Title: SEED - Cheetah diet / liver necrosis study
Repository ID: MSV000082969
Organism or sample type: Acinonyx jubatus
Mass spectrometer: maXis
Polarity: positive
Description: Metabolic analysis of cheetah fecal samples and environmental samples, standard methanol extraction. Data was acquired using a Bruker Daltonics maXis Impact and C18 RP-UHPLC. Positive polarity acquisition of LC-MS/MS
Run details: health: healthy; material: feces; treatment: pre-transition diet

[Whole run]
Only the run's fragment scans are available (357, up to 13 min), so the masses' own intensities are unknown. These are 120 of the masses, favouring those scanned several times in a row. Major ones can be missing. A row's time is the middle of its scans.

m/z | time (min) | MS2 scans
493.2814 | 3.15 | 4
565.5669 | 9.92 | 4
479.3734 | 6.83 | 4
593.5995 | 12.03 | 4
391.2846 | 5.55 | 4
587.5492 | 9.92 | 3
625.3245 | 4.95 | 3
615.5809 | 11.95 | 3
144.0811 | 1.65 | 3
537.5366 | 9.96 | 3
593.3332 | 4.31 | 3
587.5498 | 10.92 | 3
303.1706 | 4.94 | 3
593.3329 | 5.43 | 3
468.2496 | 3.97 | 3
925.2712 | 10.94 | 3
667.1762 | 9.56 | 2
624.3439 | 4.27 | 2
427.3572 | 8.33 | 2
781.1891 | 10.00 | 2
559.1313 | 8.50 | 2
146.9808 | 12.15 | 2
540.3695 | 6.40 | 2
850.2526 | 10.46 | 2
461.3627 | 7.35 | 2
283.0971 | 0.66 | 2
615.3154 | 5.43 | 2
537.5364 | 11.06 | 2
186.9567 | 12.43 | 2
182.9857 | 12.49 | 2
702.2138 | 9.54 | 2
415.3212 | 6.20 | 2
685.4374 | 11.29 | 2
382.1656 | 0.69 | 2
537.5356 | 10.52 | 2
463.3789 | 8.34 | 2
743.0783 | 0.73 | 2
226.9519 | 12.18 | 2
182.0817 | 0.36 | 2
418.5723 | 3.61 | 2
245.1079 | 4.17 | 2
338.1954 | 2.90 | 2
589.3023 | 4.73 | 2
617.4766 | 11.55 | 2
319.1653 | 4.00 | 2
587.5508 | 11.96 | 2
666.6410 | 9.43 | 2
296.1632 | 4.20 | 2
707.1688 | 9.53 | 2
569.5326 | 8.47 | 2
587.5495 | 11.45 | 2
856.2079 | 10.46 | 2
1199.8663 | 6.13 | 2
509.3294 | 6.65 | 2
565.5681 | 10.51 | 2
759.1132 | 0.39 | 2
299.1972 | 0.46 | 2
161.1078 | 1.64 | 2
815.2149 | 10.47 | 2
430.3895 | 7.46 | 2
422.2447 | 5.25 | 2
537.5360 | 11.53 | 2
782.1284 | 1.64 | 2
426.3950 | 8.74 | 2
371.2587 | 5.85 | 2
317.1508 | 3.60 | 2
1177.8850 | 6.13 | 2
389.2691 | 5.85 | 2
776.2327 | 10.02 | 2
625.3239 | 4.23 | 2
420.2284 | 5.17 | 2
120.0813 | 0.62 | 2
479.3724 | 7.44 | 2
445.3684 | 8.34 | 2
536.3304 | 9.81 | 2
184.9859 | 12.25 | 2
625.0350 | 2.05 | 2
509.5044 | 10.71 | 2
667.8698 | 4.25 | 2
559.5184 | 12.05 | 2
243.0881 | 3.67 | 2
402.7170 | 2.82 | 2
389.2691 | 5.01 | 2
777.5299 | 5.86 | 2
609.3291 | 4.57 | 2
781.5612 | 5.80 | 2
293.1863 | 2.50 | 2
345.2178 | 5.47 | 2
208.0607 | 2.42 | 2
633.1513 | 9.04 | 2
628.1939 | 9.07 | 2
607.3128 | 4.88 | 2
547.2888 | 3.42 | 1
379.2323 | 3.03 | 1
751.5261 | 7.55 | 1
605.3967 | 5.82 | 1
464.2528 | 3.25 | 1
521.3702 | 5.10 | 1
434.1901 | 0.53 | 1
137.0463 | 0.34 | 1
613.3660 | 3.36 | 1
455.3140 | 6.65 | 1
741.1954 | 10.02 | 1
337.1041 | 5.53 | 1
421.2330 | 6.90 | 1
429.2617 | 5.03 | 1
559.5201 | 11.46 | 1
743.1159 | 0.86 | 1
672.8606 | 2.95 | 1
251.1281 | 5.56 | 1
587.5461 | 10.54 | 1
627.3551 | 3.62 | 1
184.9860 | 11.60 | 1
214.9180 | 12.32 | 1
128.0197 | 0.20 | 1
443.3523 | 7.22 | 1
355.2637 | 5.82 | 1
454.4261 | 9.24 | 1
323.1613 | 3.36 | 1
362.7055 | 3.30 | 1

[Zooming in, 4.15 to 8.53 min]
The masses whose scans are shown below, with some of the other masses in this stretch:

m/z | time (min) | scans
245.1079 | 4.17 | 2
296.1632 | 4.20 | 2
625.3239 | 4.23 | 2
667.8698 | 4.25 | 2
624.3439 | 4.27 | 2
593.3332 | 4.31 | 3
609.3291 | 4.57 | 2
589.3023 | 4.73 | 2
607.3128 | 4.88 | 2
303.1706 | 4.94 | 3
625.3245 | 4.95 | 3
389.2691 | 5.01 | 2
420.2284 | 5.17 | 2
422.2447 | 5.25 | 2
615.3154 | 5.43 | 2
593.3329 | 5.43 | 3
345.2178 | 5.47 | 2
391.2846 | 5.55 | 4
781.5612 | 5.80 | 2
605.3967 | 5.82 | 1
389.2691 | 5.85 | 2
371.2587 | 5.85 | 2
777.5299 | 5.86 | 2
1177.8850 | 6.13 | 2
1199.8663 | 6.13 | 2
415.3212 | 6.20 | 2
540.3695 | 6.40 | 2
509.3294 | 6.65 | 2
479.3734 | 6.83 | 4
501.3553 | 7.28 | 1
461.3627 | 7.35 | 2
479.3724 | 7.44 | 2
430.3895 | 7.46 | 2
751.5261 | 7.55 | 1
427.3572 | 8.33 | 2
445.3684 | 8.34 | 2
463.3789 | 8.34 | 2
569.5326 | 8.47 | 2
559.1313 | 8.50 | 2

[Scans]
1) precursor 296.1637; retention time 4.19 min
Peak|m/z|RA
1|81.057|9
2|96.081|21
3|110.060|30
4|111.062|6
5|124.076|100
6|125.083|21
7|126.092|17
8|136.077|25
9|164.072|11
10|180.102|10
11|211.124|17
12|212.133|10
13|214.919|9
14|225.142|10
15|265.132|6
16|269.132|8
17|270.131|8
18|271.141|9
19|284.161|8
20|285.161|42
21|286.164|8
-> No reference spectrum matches. Formula: undetermined. By mass alone: 136.077 C8H10NO+, 126.092 C7H12NO+, 124.076 C7H10NO+, 110.060 C6H8NO+, 96.081 C6H10N+.

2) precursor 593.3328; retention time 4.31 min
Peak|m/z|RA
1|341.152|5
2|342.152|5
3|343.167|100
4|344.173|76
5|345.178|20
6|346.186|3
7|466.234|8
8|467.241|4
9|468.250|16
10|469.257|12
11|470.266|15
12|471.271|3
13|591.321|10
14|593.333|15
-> C33H45N4O6+; most likely C33H44N4O6 as [M+H]+. No structure assigned. Likely class: Tetrapyrroles and derivatives.
Peaks: m/z 341.152 C19H21N2O4+; m/z 343.167 C19H23N2O4+; m/z 344.173 C19H24N2O4+•; m/z 466.234 C26H32N3O5+ (loss of C7H13NO); m/z 468.250 C26H34N3O5+ (loss of C7H11NO); m/z 469.257 C26H35N3O5+•; m/z 470.266 C26H36N3O5+ (loss of C7H9NO); m/z 593.333 C33H45N4O6+ precursor
Ranked candidates for C33H44N4O6 [M+H]+: 12% CCC1=C(C)C(=O)NC1CC1=NC(=Cc2[nH]c(CC3NC(=O)C(CC)C3C)c(C)c2CCC(=O)O)C(CCC(=O)O)=C1C (in silico); 4% CCC=C(C)C(Cc1[nH]c(C=C2N=C(CC3NC(=O)C(C)=C3CC)C(C)=C2CCC(=O)O)c(CCC(=O)O)c1C)NC=O; 84% none of these

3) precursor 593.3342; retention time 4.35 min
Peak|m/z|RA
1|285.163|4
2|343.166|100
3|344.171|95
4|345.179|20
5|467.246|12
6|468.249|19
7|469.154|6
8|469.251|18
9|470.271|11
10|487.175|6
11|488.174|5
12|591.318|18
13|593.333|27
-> C33H45N4O6+; most likely C33H44N4O6 as [M+H]+. No structure assigned. Likely class: Tetrapyrroles and derivatives.
Peaks: m/z 343.166 C19H23N2O4+; m/z 344.171 C14H24N4O6+•; m/z 345.179 C14H25N4O6+; m/z 467.246 C28H35O6+ (loss of C5H10N4); m/z 468.249 C26H34N3O5+ (loss of C7H11NO); m/z 469.251 C30H33N2O3+; m/z 470.271 C31H36NO3+ (loss of C2H9N3O3); m/z 593.333 C33H45N4O6+ precursor
Ranked candidates for C33H44N4O6 [M+H]+: 12% CCC1=C(C)C(=O)NC1CC1=NC(=Cc2[nH]c(CC3NC(=O)C(CC)C3C)c(C)c2CCC(=O)O)C(CCC(=O)O)=C1C (in silico); 4% CCC=C(C)C(Cc1[nH]c(C=C2N=C(CC3NC(=O)C(C)=C3CC)C(C)=C2CCC(=O)O)c(CCC(=O)O)c1C)NC=O; 84% none of these

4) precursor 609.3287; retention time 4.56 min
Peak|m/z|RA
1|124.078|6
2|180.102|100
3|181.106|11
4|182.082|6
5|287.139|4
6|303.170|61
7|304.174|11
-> Tentative composition C33H45N4O7+. Likely class: Tetrapyrroles and derivatives.
Peaks: m/z 180.102 C10H14NO2+; m/z 182.082 C9H12NO3+; m/z 303.170 C17H23N2O3+

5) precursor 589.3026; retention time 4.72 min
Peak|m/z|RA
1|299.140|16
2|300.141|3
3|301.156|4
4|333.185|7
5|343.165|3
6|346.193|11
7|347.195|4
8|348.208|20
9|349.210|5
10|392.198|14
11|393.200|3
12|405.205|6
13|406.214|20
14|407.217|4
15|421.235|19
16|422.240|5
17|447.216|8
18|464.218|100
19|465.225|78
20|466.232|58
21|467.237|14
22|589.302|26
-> C33H41N4O6+; most likely C33H40N4O6 as [M+H]+. No structure assigned. Likely class: Tetrapyrroles and derivatives.
Peaks: m/z 299.140 C17H19N2O3+; m/z 301.156 C17H21N2O3+; m/z 346.193 C22H24N3O+; m/z 348.208 C22H26N3O+; m/z 392.198 C23H26N3O3+ (loss of C10H15NO3); m/z 405.205 C21H29N2O6+ (loss of C12H12N2); m/z 406.214 C24H28N3O3+ (loss of C9H13NO3); m/z 421.235 C22H33N2O6+ (loss of C11H8N2); m/z 464.218 C26H30N3O5+ (loss of C7H11NO); m/z 589.302 C33H41N4O6+ precursor
Ranked candidates for C33H40N4O6 [M+H]+: 13% CC=C1C(=CC2=NC(=Cc3[nH]c(CC4NC(=O)C(CC)=C4C)c(C)c3CCC(=O)O)C(CCC(=O)O)=C2C)NC(=O)C1C (in silico); 87% none of these

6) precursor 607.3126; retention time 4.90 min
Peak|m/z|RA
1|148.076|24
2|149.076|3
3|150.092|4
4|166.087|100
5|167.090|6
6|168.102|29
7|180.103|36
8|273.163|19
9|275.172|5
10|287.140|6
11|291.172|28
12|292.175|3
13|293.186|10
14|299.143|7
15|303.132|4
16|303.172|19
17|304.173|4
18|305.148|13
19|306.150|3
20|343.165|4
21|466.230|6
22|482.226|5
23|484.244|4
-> C33H43N4O7+; most likely C33H42N4O7 as [M+H]+. No structure assigned. Likely class: Tetrapyrroles and derivatives.
Peaks: m/z 148.076 C9H10NO+; m/z 166.087 C9H12NO2+; m/z 168.102 C9H14NO2+; m/z 180.103 C10H14NO2+; m/z 275.172 C11H23N4O4+; m/z 287.140 C16H19N2O3+; m/z 291.172 C16H23N2O3+; m/z 293.186 C16H25N2O3+; m/z 303.172 C17H23N2O3+; m/z 484.244 C26H34N3O6+ (loss of C7H9NO)

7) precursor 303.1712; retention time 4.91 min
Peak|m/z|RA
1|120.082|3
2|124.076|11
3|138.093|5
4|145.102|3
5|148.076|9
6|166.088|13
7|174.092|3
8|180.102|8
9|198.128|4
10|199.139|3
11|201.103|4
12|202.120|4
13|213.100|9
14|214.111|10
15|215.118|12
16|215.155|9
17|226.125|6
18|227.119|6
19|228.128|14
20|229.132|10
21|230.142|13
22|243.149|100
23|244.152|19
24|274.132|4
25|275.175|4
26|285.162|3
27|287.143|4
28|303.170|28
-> [M+H]+ of C17H22N2O3; a weak lead is CCC1=C(C)C(=O)NC1=Cc1[nH]c(C)c(CCC(=O)O)c1C or something close to it. Likely class: Tetrapyrroles and derivatives.
Peaks: m/z 124.076 C7H10NO+ (loss of C10H13NO2); m/z 138.093 C8H12NO+ (loss of C9H11NO2); m/z 148.076 C9H10NO+ (loss of C8H13NO2); m/z 166.088 C9H12NO2+ (loss of C8H11NO); m/z 180.102 C10H14NO2+ (loss of C7H9NO); m/z 198.128 C14H16N+ (loss of C3H7NO3); m/z 201.103 C12H13N2O+ (loss of C5H10O2); m/z 214.111 C13H14N2O+•; m/z 215.118 C13H15N2O+ (loss of C4H8O2); m/z 215.155 C14H19N2+ (loss of C3H4O3); m/z 227.119 C14H15N2O+ (loss of C3H8O2); m/z 230.142 C14H18N2O+•; m/z 243.149 C15H19N2O+ (loss of C2H4O2); m/z 275.175 C16H23N2O2+ (loss of CO); m/z 303.170 C17H23N2O3+ precursor
Ranked candidates for C17H22N2O3 [M+H]+: 10% CCC1=C(C)C(=O)NC1=Cc1[nH]c(C)c(CCC(=O)O)c1C; 4% CCC1=C(CC)C(=Cc2[nH]cc(CCC(=O)O)c2C)NC1=O; 3% CCC1=C(C)C(=O)NC1=Cc1cc(C)c(CCCC(=O)O)[nH]1; 83% none of these

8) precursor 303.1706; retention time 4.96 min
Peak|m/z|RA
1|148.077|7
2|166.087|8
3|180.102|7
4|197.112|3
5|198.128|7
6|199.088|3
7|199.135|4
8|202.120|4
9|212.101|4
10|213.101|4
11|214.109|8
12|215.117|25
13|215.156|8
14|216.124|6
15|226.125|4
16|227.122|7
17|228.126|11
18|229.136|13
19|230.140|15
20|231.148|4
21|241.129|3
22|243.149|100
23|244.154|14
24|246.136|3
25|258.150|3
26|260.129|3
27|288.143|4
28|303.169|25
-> C17H23N2O3+; most likely C17H22N2O3 as [M+H]+. No structure assigned. This scan alone may not settle the call.
Peaks: m/z 148.077 C9H10NO+ (loss of C8H13NO2); m/z 166.087 C9H12NO2+ (loss of C8H11NO); m/z 180.102 C10H14NO2+ (loss of C7H9NO); m/z 198.128 C14H16N+ (loss of C3H7NO3); m/z 228.126 C14H16N2O+•; m/z 243.149 C15H19N2O+ (loss of C2H4O2); m/z 303.169 C17H23N2O3+ precursor

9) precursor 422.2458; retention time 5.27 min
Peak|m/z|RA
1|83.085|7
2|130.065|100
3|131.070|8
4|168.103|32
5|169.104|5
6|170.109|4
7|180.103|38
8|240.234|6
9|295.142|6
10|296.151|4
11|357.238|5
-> C25H32N3O3+; most likely C25H31N3O3 as [M+H]+. No structure assigned.
Peaks: m/z 130.065 C9H8N+; m/z 168.103 C9H14NO2+; m/z 180.103 C10H14NO2+

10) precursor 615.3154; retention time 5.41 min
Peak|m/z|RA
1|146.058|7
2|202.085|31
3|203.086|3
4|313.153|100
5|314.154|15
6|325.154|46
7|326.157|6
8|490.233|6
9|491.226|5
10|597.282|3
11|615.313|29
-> [M+Na]+ of C33H44N4O6, probably Urobilinogen, CCC1=C(C)C(Cc2[nH]c(Cc3[nH]c(CC4NC(=O)C(C)=C4CC)c(C)c3CCC(=O)O)c(CCC(=O)O)c2C)NC1=O. Likely class: Tetrapyrroles and derivatives.
Peaks: m/z 146.058 C7H9NNaO+; m/z 202.085 C10H13NNaO2+; m/z 490.233 C26H33N3NaO5+ (loss of C7H11NO); m/z 615.313 C33H44N4NaO6+ precursor
Ranked candidates for C33H44N4O6 [M+Na]+: 72% Urobilinogen, CCC1=C(C)C(Cc2[nH]c(Cc3[nH]c(CC4NC(=O)C(C)=C4CC)c(C)c3CCC(=O)O)c(CCC(=O)O)c2C)NC1=O; 8% CCC1=C(C)C(Cc2[nH]c(Cc3[nH]c(CC4NC(=O)C(CC)=C4C)c(C)c3CCC(=O)O)c(CCC(=O)O)c2C)NC1=O; 20% none of these

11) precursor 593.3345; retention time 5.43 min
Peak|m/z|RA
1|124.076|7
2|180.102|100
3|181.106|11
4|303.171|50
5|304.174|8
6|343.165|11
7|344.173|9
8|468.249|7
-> Comes out with scan 10, and the two masses fit one molecule, C33H44N4O6, as [M+Na]+ there and [M+H]+ here. Tentatively Urobilinogen, CCC1=C(C)C(Cc2[nH]c(Cc3[nH]c(CC4NC(=O)C(C)=C4CC)c(C)c3CCC(=O)O)c(CCC(=O)O)c2C)NC1=O (C33H44N4O6, [M+H]+). Likely class: Tetrapyrroles and derivatives.
Peaks: m/z 124.076 C7H10NO+; m/z 180.102 C10H14NO2+; m/z 303.171 C17H23N2O3+; m/z 343.165 C19H23N2O4+; m/z 468.249 C26H34N3O5+ (loss of C7H11NO)
Ranked candidates for C33H44N4O6 [M+H]+: 65% Urobilinogen, CCC1=C(C)C(Cc2[nH]c(Cc3[nH]c(CC4NC(=O)C(C)=C4CC)c(C)c3CCC(=O)O)c(CCC(=O)O)c2C)NC1=O; 6% CCC1=C(C)C(Cc2[nH]c(Cc3[nH]c(CC4NC(=O)C(CC)=C4C)c(C)c3CCC(=O)O)c(CCC(=O)O)c2C)NC1=O; 29% none of these

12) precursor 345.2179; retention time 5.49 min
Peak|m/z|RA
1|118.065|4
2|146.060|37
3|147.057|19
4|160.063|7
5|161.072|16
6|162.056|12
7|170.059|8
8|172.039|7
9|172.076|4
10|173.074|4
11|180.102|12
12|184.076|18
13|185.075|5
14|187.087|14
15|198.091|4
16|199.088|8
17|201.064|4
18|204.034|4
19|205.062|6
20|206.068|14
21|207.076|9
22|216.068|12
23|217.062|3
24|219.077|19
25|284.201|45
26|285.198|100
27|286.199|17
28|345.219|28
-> C20H29N2O3+; most likely C20H28N2O3 as [M+H]+. No structure assigned.
Peaks: m/z 146.060 C9H8NO+ (loss of C11H21NO2); m/z 147.057 C8H7N2O+ (loss of C12H22O2); m/z 161.072 C9H9N2O+ (loss of C11H20O2); m/z 162.056 C9H8NO2+ (loss of C11H21NO); m/z 180.102 C10H14NO2+ (loss of C10H15NO); m/z 184.076 C12H10NO+ (loss of C8H19NO2); m/z 187.087 C11H11N2O+ (loss of C9H18O2); m/z 199.088 C12H11N2O+ (loss of C8H18O2); m/z 205.062 C10H9N2O3+ (loss of C10H20); m/z 207.076 C10H11N2O3+ (loss of C10H18); m/z 219.077 C11H11N2O3+ (loss of C9H18); m/z 284.201 C19H26NO+ (loss of CH3NO2); m/z 285.198 C18H25N2O+ (loss of C2H4O2); m/z 345.219 C20H29N2O3+ precursor

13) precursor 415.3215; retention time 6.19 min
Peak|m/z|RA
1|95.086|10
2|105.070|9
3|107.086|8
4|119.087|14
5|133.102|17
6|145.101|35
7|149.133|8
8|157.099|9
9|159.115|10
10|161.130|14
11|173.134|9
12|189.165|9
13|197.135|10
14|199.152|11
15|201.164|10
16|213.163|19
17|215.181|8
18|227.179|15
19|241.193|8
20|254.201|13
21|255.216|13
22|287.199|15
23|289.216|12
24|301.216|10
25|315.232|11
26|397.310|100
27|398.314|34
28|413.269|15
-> Likely trihydroxycholestanoic acid, CC(CCCC(C)C1CCC2C3C(O)CC4CC(O)CCC4(C)C3CC(O)C12C)C(=O)O or a close isomer (C27H46O5, [M+H-2H2O]+). Likely class: Steroids and steroid derivatives.
Peaks: m/z 95.086 C7H11+; m/z 105.070 C8H9+; m/z 107.086 C8H11+; m/z 119.087 C9H11+; m/z 133.102 C10H13+; m/z 145.101 C11H13+; m/z 149.133 C11H17+; m/z 173.134 C13H17+; m/z 189.165 C14H21+; m/z 201.164 C15H21+; m/z 215.181 C16H23+; m/z 289.216 C19H29O2+ (loss of C8H14O); m/z 301.216 C20H29O2+ (loss of C7H14O); m/z 315.232 C21H31O2+ (loss of C6H12O); m/z 397.310 C27H41O2+ (loss of H2O)
Ranked candidates for C27H46O5 [M+H-2H2O]+: 21% trihydroxycholestanoic acid, CC(CCCC(C)C1CCC2C3C(O)CC4CC(O)CCC4(C)C3CC(O)C12C)C(=O)O; 6% CC(CCCC(C)C1CC(O)C2C3C(O)CC4CC(O)CCC4(C)C3CCC12C)C(=O)O; 4% CCC1C(O)C2C(CC(O)C3(C)C(C(C)CC(C)C(=O)O)CCC23)C2(C)CCC(O)CC12; 69% none of these

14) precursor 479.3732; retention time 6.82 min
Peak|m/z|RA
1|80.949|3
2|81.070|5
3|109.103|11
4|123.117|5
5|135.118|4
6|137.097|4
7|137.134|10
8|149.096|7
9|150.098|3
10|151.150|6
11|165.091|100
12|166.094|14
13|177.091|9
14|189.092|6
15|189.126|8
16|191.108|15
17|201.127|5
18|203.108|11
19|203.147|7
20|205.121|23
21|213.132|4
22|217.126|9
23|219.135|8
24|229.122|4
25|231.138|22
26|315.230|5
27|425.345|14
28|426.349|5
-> C29H51O5+; most likely C29H50O5 as [M+H]+. No structure assigned. Likely class: Prenol lipids. This scan alone may not settle the call.
Peaks: m/z 81.070 C6H9+; m/z 123.117 C9H15+; m/z 135.118 C10H15+; m/z 149.096 C10H13O+; m/z 165.091 C10H13O2+; m/z 177.091 C11H13O2+; m/z 189.092 C12H13O2+; m/z 191.108 C12H15O2+; m/z 203.108 C13H15O2+; m/z 231.138 C15H19O2+
Ranked candidates for C29H50O5 [M+H]+: 41% Cc1c(C)c2c(c(C)c1O)CCC(C)(CCCC(C)CCCC(C)(O)CCC(O)C(C)(C)O)O2; 8% Cc1c(C)c2c(c(C)c1O)CCC(C)(CCCC(CO)CCCC(CO)CCCC(C)CO)O2; 6% CCC(O)C(O)CCC(C)(O)CCCC(C)CCCC1(C)CCc2c(C)c(O)c(C)c(C)c2O1; 45% none of these

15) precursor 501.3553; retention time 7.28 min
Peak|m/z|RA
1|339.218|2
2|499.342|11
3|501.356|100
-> Tentative composition C29H50NaO5+. This scan alone may not settle the call.

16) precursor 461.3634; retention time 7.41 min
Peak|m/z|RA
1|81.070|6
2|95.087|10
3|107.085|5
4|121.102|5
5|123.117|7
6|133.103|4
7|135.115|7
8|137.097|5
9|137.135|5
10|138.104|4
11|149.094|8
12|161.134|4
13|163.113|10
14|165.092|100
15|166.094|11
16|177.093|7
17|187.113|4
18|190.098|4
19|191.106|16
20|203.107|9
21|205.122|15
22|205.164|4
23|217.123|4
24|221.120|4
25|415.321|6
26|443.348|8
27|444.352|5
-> C29H49O4+; most likely C29H48O4 as [M+H]+. No structure assigned. Likely class: Prenol lipids.
Peaks: m/z 81.070 C6H9+; m/z 121.102 C9H13+; m/z 123.117 C9H15+; m/z 137.097 C9H13O+; m/z 165.092 C10H13O2+; m/z 203.107 C13H15O2+; m/z 205.122 C13H17O2+; m/z 217.123 C14H17O2+; m/z 415.321 C27H43O3+ (loss of C2H6O)

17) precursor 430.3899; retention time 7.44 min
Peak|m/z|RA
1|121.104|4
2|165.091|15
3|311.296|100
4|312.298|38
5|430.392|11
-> The ion is C25H52NO4+. This scan alone may not settle the call.
Peaks: m/z 165.091 C10H13O2+; m/z 311.296 C20H39O2+ (loss of C5H13NO2); m/z 430.392 C25H52NO4+ precursor

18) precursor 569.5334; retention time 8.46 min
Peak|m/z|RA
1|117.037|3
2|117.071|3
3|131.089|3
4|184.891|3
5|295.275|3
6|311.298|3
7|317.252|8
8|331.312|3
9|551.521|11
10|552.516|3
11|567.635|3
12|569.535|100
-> Reads as inorganic or metal-containing ion. This scan alone may not settle the call.

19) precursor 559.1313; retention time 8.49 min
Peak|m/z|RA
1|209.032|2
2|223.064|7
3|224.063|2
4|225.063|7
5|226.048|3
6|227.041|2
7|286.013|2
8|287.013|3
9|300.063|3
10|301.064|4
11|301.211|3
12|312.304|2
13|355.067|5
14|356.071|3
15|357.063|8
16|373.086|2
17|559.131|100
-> Reads as siloxane background ion. This scan alone may not settle the call.

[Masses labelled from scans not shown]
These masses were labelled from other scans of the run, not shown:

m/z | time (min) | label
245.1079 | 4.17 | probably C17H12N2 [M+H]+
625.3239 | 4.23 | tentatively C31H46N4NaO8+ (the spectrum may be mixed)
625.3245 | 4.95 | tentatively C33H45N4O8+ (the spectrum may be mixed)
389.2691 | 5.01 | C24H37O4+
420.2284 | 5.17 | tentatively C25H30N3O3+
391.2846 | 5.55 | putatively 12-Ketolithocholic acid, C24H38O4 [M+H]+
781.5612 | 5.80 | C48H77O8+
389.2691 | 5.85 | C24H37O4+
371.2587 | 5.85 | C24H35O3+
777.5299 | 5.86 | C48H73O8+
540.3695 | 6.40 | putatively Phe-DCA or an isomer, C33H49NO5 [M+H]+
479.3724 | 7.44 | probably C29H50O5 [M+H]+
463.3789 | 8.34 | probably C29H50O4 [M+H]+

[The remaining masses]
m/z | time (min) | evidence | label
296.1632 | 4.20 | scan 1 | no label
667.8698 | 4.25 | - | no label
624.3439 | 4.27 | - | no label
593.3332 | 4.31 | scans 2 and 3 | probably C33H44N4O6 [M+H]+
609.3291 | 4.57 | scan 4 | tentatively C33H45N4O7+
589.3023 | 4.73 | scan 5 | probably C33H40N4O6 [M+H]+
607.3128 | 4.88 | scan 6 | probably C33H42N4O7 [M+H]+
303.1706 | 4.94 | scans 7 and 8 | tentatively CCC1=C(C)C(=O)NC1=Cc1[nH]c(C)c(CCC(=O)O)c1C or an isomer, C17H22N2O3 [M+H]+
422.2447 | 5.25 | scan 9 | probably C25H31N3O3 [M+H]+
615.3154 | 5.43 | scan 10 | likely Urobilinogen, C33H44N4O6 [M+Na]+
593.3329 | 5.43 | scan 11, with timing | probably [M+H]+ of the molecule that gives 615.3154 (likely Urobilinogen)
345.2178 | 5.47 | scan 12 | probably C20H28N2O3 [M+H]+
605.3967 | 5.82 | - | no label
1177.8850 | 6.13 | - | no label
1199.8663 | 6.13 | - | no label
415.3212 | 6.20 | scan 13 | likely trihydroxycholestanoic acid or an isomer, C27H46O5 [M+H-2H2O]+
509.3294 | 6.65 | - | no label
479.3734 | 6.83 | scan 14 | probably C29H50O5 [M+H]+
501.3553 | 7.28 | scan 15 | tentatively C29H50NaO5+
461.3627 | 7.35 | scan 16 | probably C29H48O4 [M+H]+
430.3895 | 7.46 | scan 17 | probably C25H52NO4+
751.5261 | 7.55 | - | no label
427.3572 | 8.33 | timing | probably [M+H-2H2O]+ of the molecule that gives 463.3789 (C29H50O4)
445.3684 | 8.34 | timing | probably [M+H-H2O]+ of the molecule that gives 463.3789 (C29H50O4)
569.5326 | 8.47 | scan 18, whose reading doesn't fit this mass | no label
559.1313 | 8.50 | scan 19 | probably a siloxane background ion

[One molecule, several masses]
- At 5.43 min, 2 masses probably come from one molecule, likely Urobilinogen (C33H44N4O6): 615.3154 [M+Na]+ and 593.3329 [M+H]+.
- At 8.34 min, 3 masses probably come from one molecule, C29H50O4: 463.3789 [M+H]+, 445.3684 [M+H-H2O]+ and 427.3572 [M+H-2H2O]+.